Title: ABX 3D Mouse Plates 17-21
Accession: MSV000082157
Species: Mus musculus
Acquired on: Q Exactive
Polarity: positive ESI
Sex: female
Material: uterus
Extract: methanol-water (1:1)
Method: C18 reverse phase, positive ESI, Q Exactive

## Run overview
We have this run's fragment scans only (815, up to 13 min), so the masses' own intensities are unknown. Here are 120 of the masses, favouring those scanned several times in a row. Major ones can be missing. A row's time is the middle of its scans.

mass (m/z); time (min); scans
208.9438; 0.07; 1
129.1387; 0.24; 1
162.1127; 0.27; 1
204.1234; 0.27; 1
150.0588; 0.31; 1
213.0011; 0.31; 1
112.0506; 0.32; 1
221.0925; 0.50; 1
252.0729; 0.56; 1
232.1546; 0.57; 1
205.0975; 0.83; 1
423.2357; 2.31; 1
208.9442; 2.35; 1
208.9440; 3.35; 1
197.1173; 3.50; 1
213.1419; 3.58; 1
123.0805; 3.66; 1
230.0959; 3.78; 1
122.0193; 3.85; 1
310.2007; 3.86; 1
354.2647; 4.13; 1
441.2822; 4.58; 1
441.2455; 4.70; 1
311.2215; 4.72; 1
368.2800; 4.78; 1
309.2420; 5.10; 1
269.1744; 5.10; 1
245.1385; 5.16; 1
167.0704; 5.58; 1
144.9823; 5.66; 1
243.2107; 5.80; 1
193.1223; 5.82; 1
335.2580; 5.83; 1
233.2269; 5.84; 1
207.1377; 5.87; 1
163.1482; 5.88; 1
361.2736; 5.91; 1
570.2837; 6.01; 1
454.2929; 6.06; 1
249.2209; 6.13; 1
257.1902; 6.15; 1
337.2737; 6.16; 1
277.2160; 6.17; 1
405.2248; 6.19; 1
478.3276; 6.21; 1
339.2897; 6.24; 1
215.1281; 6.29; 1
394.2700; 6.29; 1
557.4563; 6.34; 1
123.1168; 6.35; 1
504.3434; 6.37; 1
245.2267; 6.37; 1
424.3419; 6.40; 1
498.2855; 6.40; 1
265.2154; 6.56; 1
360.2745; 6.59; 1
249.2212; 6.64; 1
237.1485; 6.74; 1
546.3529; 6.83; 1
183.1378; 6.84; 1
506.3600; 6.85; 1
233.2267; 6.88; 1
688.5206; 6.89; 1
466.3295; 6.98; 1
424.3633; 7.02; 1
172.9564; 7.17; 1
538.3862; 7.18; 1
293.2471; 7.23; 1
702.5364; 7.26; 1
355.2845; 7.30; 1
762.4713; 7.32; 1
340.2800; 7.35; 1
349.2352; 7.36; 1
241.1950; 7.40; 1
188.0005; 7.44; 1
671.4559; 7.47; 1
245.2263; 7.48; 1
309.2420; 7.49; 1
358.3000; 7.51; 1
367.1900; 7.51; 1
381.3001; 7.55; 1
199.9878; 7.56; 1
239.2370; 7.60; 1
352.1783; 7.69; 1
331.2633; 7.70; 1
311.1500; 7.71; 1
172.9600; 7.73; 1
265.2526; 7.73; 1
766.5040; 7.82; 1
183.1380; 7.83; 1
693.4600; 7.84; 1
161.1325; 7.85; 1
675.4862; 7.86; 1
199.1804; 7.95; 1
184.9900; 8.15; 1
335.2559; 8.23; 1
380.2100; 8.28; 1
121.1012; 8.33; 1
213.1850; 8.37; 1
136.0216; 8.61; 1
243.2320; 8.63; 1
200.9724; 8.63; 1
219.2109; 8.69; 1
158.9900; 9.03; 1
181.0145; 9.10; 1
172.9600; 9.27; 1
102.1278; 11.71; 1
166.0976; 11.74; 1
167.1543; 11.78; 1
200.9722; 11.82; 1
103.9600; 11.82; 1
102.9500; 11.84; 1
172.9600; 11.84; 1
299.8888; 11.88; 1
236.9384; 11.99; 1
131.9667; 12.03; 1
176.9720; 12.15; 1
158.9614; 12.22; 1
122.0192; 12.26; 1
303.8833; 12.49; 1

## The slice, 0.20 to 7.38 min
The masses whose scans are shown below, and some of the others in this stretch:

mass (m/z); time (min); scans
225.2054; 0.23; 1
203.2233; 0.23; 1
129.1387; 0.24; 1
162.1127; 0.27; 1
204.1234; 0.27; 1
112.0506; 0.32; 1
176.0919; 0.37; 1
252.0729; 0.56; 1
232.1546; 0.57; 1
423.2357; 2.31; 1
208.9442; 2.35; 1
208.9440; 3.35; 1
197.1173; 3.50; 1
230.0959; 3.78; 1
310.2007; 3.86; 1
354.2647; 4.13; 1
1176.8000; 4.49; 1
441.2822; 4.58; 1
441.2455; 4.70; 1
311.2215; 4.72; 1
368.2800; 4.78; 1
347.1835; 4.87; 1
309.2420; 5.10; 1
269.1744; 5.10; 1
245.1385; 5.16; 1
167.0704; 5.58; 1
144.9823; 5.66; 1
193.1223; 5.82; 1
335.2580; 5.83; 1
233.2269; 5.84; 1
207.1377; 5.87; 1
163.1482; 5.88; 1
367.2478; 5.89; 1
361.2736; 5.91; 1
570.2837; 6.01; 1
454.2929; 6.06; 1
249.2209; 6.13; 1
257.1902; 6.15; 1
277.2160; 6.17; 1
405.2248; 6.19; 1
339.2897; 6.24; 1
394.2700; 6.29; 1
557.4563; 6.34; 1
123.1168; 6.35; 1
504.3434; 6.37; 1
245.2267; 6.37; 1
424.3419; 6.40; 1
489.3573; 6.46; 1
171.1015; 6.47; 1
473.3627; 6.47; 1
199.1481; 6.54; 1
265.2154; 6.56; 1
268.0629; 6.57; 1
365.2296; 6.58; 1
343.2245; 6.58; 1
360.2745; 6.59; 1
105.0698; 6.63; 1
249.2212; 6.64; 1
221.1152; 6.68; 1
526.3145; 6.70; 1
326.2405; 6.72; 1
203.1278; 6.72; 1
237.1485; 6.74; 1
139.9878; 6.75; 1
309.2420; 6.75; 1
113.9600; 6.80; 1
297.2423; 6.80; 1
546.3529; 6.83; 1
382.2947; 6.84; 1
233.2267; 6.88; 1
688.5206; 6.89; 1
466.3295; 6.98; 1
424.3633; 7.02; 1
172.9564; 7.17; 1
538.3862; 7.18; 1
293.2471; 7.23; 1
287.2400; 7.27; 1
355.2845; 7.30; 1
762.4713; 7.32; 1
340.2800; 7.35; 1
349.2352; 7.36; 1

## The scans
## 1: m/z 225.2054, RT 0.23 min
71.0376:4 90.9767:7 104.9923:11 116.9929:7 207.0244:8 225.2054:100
Composition C10H26N4Na+; not identified further. This ion alone may not settle the call.

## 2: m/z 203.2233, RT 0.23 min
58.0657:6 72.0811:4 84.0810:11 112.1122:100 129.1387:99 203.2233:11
C10H26N4, seen as [M+H]+. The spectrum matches Spermine, C(N)CCNCCCCNCCCN (MSI level 2).
Annotated peaks: 58.0657: C3H8N+ | 72.0811: C4H10N+ | 84.0810: C5H10N+ | 129.1387: C7H17N2+ loss of C3H10N2 | 203.2233: C10H27N4+ precursor

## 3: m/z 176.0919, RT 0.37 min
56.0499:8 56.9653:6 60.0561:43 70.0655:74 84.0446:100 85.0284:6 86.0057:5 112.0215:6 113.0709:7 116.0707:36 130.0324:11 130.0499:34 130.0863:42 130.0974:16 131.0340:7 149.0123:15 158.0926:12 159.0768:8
C7H14NO4+; most likely C7H13NO4 as [M+H]+. No structure assigned. Confidence 0.93. Likely class: Carboxylic acids and derivatives.
Annotated peaks: 56.0499: C3H6N+ | 70.0655: C4H8N+ | 84.0446: C4H6NO+ loss of C3H8O3 | 85.0284: C4H5O2+ loss of C3H9NO2 | 116.0707: C5H10NO2+ loss of C2H4O2 | 130.0499: C5H8NO3+ loss of C2H6O | 130.0863: C6H12NO2+ loss of CH2O2 | 131.0340: C5H7O4+ loss of C2H7N

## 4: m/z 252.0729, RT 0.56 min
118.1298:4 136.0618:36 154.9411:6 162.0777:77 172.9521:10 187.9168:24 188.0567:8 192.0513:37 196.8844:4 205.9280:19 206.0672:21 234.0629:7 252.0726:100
Composition C9H10N5O4+; not identified further. Confidence 1.00. Likely class: Carboxylic acids and derivatives.
Annotated peaks: 136.0618: C5H6N5+ | 162.0777: C7H8N5+ loss of C2H2O4 | 188.0567: C8H6N5O+ loss of CH2O2 + H2O | 192.0513: C7H6N5O2+ loss of C2H4O2 | 206.0672: C8H8N5O2+ loss of CH2O2 | 234.0629: C9H8N5O3+ loss of H2O | 252.0726: C9H10N5O4+ precursor

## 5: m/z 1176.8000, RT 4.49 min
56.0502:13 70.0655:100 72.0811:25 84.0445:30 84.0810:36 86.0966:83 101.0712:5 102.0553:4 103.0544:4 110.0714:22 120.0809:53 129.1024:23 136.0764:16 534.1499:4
By mass alone: 136.0764 C8H10NO+, 129.1024 C6H13N2O+, 120.0809 C8H10N+, 110.0714 C5H8N3+, 86.0966 C5H12N+, 84.0810 C5H10N+, 84.0445 C4H6NO+, 72.0811 C4H10N+, 70.0655 C4H8N+.

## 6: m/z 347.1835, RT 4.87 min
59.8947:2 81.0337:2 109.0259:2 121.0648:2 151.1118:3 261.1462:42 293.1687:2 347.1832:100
C18H28NaO5+; most likely C18H28O5 as [M+Na]+. No structure assigned. Confidence 0.92.
Annotated peaks: 81.0337: C5H5O+ | 109.0259: C4H6NaO2+ | 121.0648: C8H9O+ | 151.1118: C10H15O+ | 261.1462: C14H22NaO3+ loss of C4H6O2 | 347.1832: C18H28NaO5+ precursor

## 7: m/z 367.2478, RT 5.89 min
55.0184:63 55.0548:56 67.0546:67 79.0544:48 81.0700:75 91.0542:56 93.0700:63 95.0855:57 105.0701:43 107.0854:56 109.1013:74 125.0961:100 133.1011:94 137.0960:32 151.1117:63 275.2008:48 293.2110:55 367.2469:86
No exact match. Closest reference: Sterebin A, CC(=O)C=CC1C(C)(O)C(O)C(O)C2C(C)(C)CCCC21C ([M+H]+ 311.2217), shifted by +56.0262 (+C3H4O). Formula C21H34O5, [M+H]+. The formula is firmer than the structure.
Annotated peaks: 55.0184: C3H3O+ | 55.0548: C4H7+ | 67.0546: C5H7+ | 79.0544: C6H7+ | 81.0700: C6H9+ | 91.0542: C7H7+ | 93.0700: C7H9+ | 95.0855: C7H11+ | 105.0701: C8H9+ | 107.0854: C8H11+ | 109.1013: C8H13+ | 125.0961: C8H13O+ | 133.1011: C10H13+ | 137.0960: C9H13O+ | 151.1117: C10H15O+ | 367.2469: C21H35O5+ precursor

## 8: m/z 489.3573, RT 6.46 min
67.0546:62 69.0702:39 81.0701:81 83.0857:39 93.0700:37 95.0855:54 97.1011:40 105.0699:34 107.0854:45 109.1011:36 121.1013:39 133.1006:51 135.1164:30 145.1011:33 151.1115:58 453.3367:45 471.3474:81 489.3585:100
Composition C30H49O5+; not identified further. Confidence 0.99.
Annotated peaks: 67.0546: C5H7+ | 69.0702: C5H9+ | 81.0701: C6H9+ | 83.0857: C6H11+ | 93.0700: C7H9+ | 95.0855: C7H11+ | 97.1011: C7H13+ | 105.0699: C8H9+ | 107.0854: C8H11+ | 109.1011: C8H13+ | 121.1013: C9H13+ | 133.1006: C10H13+ | 135.1164: C10H15+ | 145.1011: C11H13+ | 151.1115: C10H15O+ | 453.3367: C30H45O3+ loss of 2 H2O | 471.3474: C30H47O4+ loss of H2O | 489.3585: C30H49O5+ precursor

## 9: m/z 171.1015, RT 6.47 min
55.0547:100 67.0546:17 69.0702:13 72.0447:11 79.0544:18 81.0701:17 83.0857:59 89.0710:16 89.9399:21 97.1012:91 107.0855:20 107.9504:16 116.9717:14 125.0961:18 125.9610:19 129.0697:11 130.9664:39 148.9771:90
Composition C9H15O3+; not identified further. Confidence 1.00. Likely class: Lactones.
Annotated peaks: 55.0547: C4H7+ | 67.0546: C5H7+ | 69.0702: C5H9+ | 79.0544: C6H7+ loss of C3H8O3 | 81.0701: C6H9+ loss of C3H6O3 | 83.0857: C6H11+ loss of C3H4O3 | 97.1012: C7H13+ loss of C2H2O3 | 107.0855: C8H11+ loss of CH2O2 + H2O | 125.0961: C8H13O+ loss of CH2O2

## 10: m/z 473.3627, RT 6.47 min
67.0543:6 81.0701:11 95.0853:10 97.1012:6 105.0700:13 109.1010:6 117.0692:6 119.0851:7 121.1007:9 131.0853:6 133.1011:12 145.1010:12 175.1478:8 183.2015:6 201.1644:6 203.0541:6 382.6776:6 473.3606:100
Composition C30H49O4+; not identified further. Confidence 0.99.
Annotated peaks: 67.0543: C5H7+ | 81.0701: C6H9+ | 95.0853: C7H11+ | 97.1012: C7H13+ | 105.0700: C8H9+ | 109.1010: C8H13+ | 117.0692: C9H9+ | 119.0851: C9H11+ | 121.1007: C9H13+ | 131.0853: C10H11+ | 133.1011: C10H13+ | 145.1010: C11H13+ | 175.1478: C13H19+ | 201.1644: C15H21+ | 473.3606: C30H49O4+ precursor
Ranked candidates for C30H48O4 [M+H]+: CCC=CCC=CCC=CCC=CCC=CCCCCCC(=O)OC(CCCCC)CC(=O)O (11%) | Echinocystic acid, CC1(C)CCC2(C(=O)O)C(O)CC3(C)C(=CCC4C5(C)CCC(O)C(C)(C)C5CCC43C)C2C1 (3%) | other (86%)

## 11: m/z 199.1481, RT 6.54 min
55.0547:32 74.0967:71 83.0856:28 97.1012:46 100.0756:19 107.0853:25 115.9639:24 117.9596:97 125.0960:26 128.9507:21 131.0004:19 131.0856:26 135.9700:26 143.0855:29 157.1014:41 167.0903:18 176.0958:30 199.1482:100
Composition C15H19+; not identified further. This scan alone may not settle the call.

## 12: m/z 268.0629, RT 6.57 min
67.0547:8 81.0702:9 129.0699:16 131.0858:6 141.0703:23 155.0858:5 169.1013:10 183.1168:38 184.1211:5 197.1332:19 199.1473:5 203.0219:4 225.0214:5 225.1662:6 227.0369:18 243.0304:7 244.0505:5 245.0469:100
By mass alone: 141.0703 C11H9+, 131.0858 C10H11+, 129.0699 C10H9+, 81.0702 C6H9+, 67.0547 C5H7+.

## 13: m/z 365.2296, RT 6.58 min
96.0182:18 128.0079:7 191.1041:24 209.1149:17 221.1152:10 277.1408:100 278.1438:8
A weak lead: FA 18:2;O3 methyl ester, C19H34O5, [M+Na]+. This scan alone may not settle the call. Confidence 0.60.
Annotated peaks: 191.1041: C10H16NaO2+ | 209.1149: C10H18NaO3+ | 221.1152: C11H18NaO3+ | 277.1408: C14H22NaO4+ loss of C5H12O

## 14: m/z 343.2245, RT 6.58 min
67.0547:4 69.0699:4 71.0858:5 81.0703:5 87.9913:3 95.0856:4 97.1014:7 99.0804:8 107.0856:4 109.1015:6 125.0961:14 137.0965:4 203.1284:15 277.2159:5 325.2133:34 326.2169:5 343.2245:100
Ion formula probably C20H32NaO3+. This scan alone may not settle the call. Confidence 0.88.
Annotated peaks: 67.0547: C5H7+ | 69.0699: C5H9+ | 71.0858: C5H11+ | 81.0703: C6H9+ | 95.0856: C7H11+ | 97.1014: C7H13+ | 99.0804: C6H11O+ | 107.0856: C8H11+ | 109.1015: C8H13+ | 125.0961: C8H13O+ | 137.0965: C9H13O+ | 277.2159: C18H29O2+ loss of C2H3NaO | 325.2133: C20H30NaO2+ loss of H2O | 343.2245: C20H32NaO3+ precursor
Ranked candidates for C20H32O3 [M+Na]+: C=CC(C)(O)CCC1C(=C)CCC2C(C)(C(=O)O)CCCC12C (16%) | other (84%)

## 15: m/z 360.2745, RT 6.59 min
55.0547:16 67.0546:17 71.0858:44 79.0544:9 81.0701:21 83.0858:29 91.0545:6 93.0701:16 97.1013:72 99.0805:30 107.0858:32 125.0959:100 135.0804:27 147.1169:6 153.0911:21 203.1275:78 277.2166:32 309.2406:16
Comes out with scan 13, and the two masses fit one molecule, C19H34O5, as [M+Na]+ there and [M+NH4]+ here. So this ion is probably C19H38NO5+.
Annotated peaks: 55.0547: C4H7+ | 67.0546: C5H7+ | 71.0858: C5H11+ | 79.0544: C6H7+ | 81.0701: C6H9+ | 83.0858: C6H11+ | 91.0545: C7H7+ | 93.0701: C7H9+ | 97.1013: C7H13+ | 99.0805: C6H11O+ | 107.0858: C8H11+ | 125.0959: C8H13O+ | 135.0804: C9H11O+ | 147.1169: C11H15+ | 153.0911: C9H13O2+ | 203.1275: C10H19O4+ | 277.2166: C18H29O2+
Ranked candidates for C19H34O5 [M+NH4]+: 10-nonanoyloxy-10-oxodecanoic acid, CCCCCCCCC(=O)OC(=O)CCCCCCCCC(=O)O (8%) | 9-decanoyloxy-9-oxononanoic acid, CCCCCCCCCC(=O)OC(=O)CCCCCCCC(=O)O (4%) | other (88%)

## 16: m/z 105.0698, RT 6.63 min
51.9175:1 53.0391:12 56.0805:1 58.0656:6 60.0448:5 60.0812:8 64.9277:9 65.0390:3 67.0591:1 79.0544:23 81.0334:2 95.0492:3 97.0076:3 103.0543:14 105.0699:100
Composition C8H9+; not identified further.

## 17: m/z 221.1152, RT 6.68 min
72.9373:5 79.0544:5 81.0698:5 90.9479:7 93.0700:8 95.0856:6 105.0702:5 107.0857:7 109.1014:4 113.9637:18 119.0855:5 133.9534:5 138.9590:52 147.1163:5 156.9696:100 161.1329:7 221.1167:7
Likely inorganic or metal-containing ion. This scan alone may not settle the call. Confidence 0.78.

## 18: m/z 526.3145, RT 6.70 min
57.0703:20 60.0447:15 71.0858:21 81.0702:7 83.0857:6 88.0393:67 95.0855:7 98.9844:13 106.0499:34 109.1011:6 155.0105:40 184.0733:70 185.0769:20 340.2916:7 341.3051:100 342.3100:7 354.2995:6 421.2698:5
A weak lead: LPS 18:0, C24H48NO9P, [M+H]+. Confidence 0.91.
Annotated peaks: 57.0703: C4H9+ | 60.0447: C2H6NO+ | 71.0858: C5H11+ | 81.0702: C6H9+ | 83.0857: C6H11+ | 88.0393: C3H6NO2+ | 95.0855: C7H11+ | 98.9844: H4O4P+ | 106.0499: C3H8NO3+ | 109.1011: C8H13+ | 155.0105: C3H8O5P+ | 184.0733: C5H15NO4P+ | 341.3051: C21H41O3+ | 354.2995: C21H40NO3+ | 421.2698: C21H42O6P+

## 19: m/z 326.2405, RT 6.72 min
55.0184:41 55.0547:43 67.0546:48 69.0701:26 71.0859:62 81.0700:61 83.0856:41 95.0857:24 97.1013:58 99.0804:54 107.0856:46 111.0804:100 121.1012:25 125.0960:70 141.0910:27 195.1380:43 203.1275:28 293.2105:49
By mass alone: 125.0960 C8H13O+, 121.1012 C9H13+, 111.0804 C7H11O+, 107.0856 C8H11+, 99.0804 C6H11O+, 97.1013 C7H13+, 95.0857 C7H11+, 83.0856 C6H11+, 81.0700 C6H9+, 71.0859 C5H11+, 69.0701 C5H9+, 67.0546 C5H7+, 55.0547 C4H7+, 55.0184 C3H3O+.

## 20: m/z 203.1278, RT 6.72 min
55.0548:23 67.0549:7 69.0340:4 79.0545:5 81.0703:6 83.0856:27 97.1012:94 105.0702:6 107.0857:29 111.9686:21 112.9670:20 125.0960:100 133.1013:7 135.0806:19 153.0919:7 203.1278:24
Tentatively COC(=O)CCCCCCCC(=O)O (C10H18O4, [M+H]+). Confidence 0.57.
Annotated peaks: 55.0548: C4H7+ | 67.0549: C5H7+ | 69.0340: C4H5O+ | 79.0545: C6H7+ | 81.0703: C6H9+ | 83.0856: C6H11+ | 97.1012: C7H13+ | 105.0702: C8H9+ | 107.0857: C8H11+ | 125.0960: C8H13O+ loss of C2H6O3 | 135.0806: C9H11O+ | 153.0919: C9H13O2+ | 203.1278: C10H19O4+ precursor
Ranked candidates for C10H18O4 [M+H]+: COC(=O)CCCCCCCC(=O)O (57%) | Sebacic acid, O=C(O)CCCCCCCCC(=O)O (16%) | other (27%)

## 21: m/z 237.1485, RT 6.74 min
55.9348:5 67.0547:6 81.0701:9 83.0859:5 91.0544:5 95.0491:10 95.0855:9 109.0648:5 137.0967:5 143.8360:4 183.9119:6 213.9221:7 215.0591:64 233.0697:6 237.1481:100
Composition C14H21O3+; not identified further. This scan alone may not settle the call.

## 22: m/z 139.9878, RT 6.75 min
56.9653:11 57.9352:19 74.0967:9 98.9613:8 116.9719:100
Likely inorganic or metal-containing ion. This scan alone may not settle the call. Confidence 0.78.

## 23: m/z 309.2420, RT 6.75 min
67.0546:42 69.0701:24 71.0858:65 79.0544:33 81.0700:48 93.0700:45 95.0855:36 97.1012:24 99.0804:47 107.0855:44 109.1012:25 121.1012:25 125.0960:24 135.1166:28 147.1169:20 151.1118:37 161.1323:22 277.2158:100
A weak lead: FA 18:3;O methyl ester, C19H32O3, [M+H]+. Confidence 0.63.
Annotated peaks: 67.0546: C5H7+ | 69.0701: C5H9+ | 71.0858: C5H11+ | 79.0544: C6H7+ | 81.0700: C6H9+ | 93.0700: C7H9+ | 95.0855: C7H11+ | 97.1012: C7H13+ | 99.0804: C6H11O+ | 107.0855: C8H11+ | 109.1012: C8H13+ | 121.1012: C9H13+ | 125.0960: C8H13O+ | 135.1166: C10H15+ | 147.1169: C11H15+ | 151.1118: C10H15O+ | 161.1323: C12H17+ | 277.2158: C18H29O2+ loss of CH4O

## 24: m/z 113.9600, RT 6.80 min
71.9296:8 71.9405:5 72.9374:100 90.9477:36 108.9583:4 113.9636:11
Likely inorganic or metal-containing ion. Confidence 0.80.

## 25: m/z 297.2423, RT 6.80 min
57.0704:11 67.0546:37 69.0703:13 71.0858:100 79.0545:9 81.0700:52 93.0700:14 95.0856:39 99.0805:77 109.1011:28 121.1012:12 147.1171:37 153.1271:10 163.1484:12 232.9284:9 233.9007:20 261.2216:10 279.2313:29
A weak lead: FA 18:2;O, C18H32O3, [M+H]+. Confidence 0.67.
Annotated peaks: 57.0704: C4H9+ | 67.0546: C5H7+ | 69.0703: C5H9+ | 71.0858: C5H11+ | 79.0545: C6H7+ | 81.0700: C6H9+ | 93.0700: C7H9+ | 95.0856: C7H11+ | 99.0805: C6H11O+ | 109.1011: C8H13+ | 121.1012: C9H13+ | 147.1171: C11H15+ | 153.1271: C10H17O+ | 163.1484: C12H19+ | 261.2216: C18H29O+ loss of 2 H2O | 279.2313: C18H31O2+ loss of H2O

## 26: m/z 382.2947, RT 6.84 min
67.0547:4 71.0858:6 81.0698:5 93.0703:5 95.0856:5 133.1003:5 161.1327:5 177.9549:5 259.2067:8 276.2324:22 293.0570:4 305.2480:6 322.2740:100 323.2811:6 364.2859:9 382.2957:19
Composition C22H40NO4+; not identified further. Confidence 0.99.
Annotated peaks: 67.0547: C5H7+ | 71.0858: C5H11+ | 81.0698: C6H9+ | 93.0703: C7H9+ | 95.0856: C7H11+ | 133.1003: C10H13+ | 161.1327: C12H17+ | 276.2324: C18H30NO+ | 305.2480: C20H33O2+ loss of C2H7NO2 | 322.2740: C20H36NO2+ loss of C2H4O2 | 364.2859: C22H38NO3+ loss of H2O | 382.2957: C22H40NO4+ precursor

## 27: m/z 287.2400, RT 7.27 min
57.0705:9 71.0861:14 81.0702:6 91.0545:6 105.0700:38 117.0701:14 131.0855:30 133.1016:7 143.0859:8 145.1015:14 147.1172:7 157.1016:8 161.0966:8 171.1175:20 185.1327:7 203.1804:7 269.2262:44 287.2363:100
Ion formula probably C20H31O+. Confidence 0.80.
Annotated peaks: 57.0705: C4H9+ | 71.0861: C5H11+ | 81.0702: C6H9+ | 91.0545: C7H7+ | 105.0700: C8H9+ | 117.0701: C9H9+ | 131.0855: C10H11+ | 133.1016: C10H13+ | 143.0859: C11H11+ | 145.1015: C11H13+ | 147.1172: C11H15+ | 157.1016: C12H13+ | 161.0966: C11H13O+ | 171.1175: C13H15+ | 185.1327: C14H17+ | 203.1804: C15H23+ loss of C5H8O | 269.2262: C20H29+ loss of H2O | 287.2363: C20H31O+ precursor

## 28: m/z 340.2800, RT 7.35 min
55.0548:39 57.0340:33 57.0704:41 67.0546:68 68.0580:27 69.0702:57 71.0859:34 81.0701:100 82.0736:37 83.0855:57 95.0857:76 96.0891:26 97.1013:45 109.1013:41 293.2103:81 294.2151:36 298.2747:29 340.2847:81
By mass alone: 109.1013 C8H13+, 97.1013 C7H13+, 95.0857 C7H11+, 83.0855 C6H11+, 81.0701 C6H9+, 71.0859 C5H11+, 69.0702 C5H9+, 67.0546 C5H7+, 57.0704 C4H9+, 57.0340 C3H5O+, 55.0548 C4H7+.

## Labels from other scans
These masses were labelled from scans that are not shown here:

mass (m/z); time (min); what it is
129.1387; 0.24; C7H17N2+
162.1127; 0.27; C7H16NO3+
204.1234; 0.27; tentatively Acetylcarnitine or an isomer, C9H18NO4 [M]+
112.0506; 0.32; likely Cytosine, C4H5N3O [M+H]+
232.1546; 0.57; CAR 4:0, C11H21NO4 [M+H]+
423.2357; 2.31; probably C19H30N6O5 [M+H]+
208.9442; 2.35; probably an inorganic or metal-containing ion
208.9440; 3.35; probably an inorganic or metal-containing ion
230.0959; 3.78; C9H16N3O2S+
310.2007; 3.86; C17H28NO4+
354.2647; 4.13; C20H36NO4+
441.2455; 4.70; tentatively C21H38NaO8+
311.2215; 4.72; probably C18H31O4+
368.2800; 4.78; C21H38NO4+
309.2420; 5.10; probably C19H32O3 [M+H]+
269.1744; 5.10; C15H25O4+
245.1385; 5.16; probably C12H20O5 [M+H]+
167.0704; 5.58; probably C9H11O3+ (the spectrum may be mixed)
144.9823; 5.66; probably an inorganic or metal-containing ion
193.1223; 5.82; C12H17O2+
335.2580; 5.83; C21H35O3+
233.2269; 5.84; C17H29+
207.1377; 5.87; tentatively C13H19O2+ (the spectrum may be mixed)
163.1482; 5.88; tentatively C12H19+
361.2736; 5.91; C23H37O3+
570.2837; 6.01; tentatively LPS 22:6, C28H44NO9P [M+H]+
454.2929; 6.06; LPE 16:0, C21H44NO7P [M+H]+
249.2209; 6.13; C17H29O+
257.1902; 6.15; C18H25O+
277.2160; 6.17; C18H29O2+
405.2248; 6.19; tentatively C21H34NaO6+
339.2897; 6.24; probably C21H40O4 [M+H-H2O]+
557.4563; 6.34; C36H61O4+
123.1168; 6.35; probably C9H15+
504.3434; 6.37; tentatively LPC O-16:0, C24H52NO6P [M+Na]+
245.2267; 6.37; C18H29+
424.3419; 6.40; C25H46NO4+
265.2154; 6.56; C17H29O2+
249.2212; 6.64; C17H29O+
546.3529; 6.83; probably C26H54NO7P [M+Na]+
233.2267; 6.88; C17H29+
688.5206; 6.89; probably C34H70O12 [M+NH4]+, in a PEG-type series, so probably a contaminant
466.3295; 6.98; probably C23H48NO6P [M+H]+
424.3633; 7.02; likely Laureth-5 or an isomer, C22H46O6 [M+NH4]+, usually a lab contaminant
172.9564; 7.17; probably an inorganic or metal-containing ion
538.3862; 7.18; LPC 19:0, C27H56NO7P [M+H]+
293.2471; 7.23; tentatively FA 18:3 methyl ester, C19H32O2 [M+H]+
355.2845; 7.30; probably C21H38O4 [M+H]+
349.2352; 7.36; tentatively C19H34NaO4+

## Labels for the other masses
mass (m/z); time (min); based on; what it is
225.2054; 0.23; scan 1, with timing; probably [M+Na]+ of the molecule that gives 203.2233 (putatively Spermine)
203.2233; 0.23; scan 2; putatively Spermine, C10H26N4 [M+H]+
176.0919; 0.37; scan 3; probably C7H13NO4 [M+H]+
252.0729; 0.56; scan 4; C9H10N5O4+
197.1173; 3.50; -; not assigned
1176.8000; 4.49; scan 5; not assigned
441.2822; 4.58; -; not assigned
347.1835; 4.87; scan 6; probably C18H28O5 [M+Na]+
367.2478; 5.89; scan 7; probably C21H34O5 [M+H]+
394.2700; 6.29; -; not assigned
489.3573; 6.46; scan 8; C30H49O5+
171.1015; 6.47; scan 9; C9H15O3+
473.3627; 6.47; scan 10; C30H49O4+
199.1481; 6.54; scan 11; probably C15H19+
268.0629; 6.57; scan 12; not assigned
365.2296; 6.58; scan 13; tentatively FA 18:2;O3 methyl ester, C19H34O5 [M+Na]+
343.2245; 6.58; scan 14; tentatively C20H32NaO3+
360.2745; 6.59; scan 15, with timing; probably [M+NH4]+ of the molecule that gives 365.2296 (tentatively FA 18:2;O3 methyl ester)
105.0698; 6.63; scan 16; probably C8H9+
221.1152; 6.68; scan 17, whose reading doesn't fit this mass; not assigned
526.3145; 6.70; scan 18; tentatively LPS 18:0, C24H48NO9P [M+H]+
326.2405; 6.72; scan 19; not assigned
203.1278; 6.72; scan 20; tentatively COC(=O)CCCCCCCC(=O)O, C10H18O4 [M+H]+
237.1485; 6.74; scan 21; probably C14H21O3+
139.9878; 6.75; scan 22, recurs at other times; probably an inorganic or metal-containing ion (perhaps background, or a peak's tail)
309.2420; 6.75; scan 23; tentatively FA 18:3;O methyl ester, C19H32O3 [M+H]+
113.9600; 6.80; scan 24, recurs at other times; probably an inorganic or metal-containing ion (perhaps background, or a peak's tail)
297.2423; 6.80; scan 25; tentatively FA 18:2;O, C18H32O3 [M+H]+
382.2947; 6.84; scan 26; C22H40NO4+
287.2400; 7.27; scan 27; tentatively C20H31O+
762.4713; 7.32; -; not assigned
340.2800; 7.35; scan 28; not assigned

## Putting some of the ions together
- At 0.23 min, 2 masses probably come from one molecule, putatively Spermine (C10H26N4): 203.2233 [M+H]+ and 225.2054 [M+Na]+.
- At 6.58 min, 2 masses probably come from one molecule, tentatively FA 18:2;O3 methyl ester (C19H34O5): 365.2296 [M+Na]+ and 360.2745 [M+NH4]+.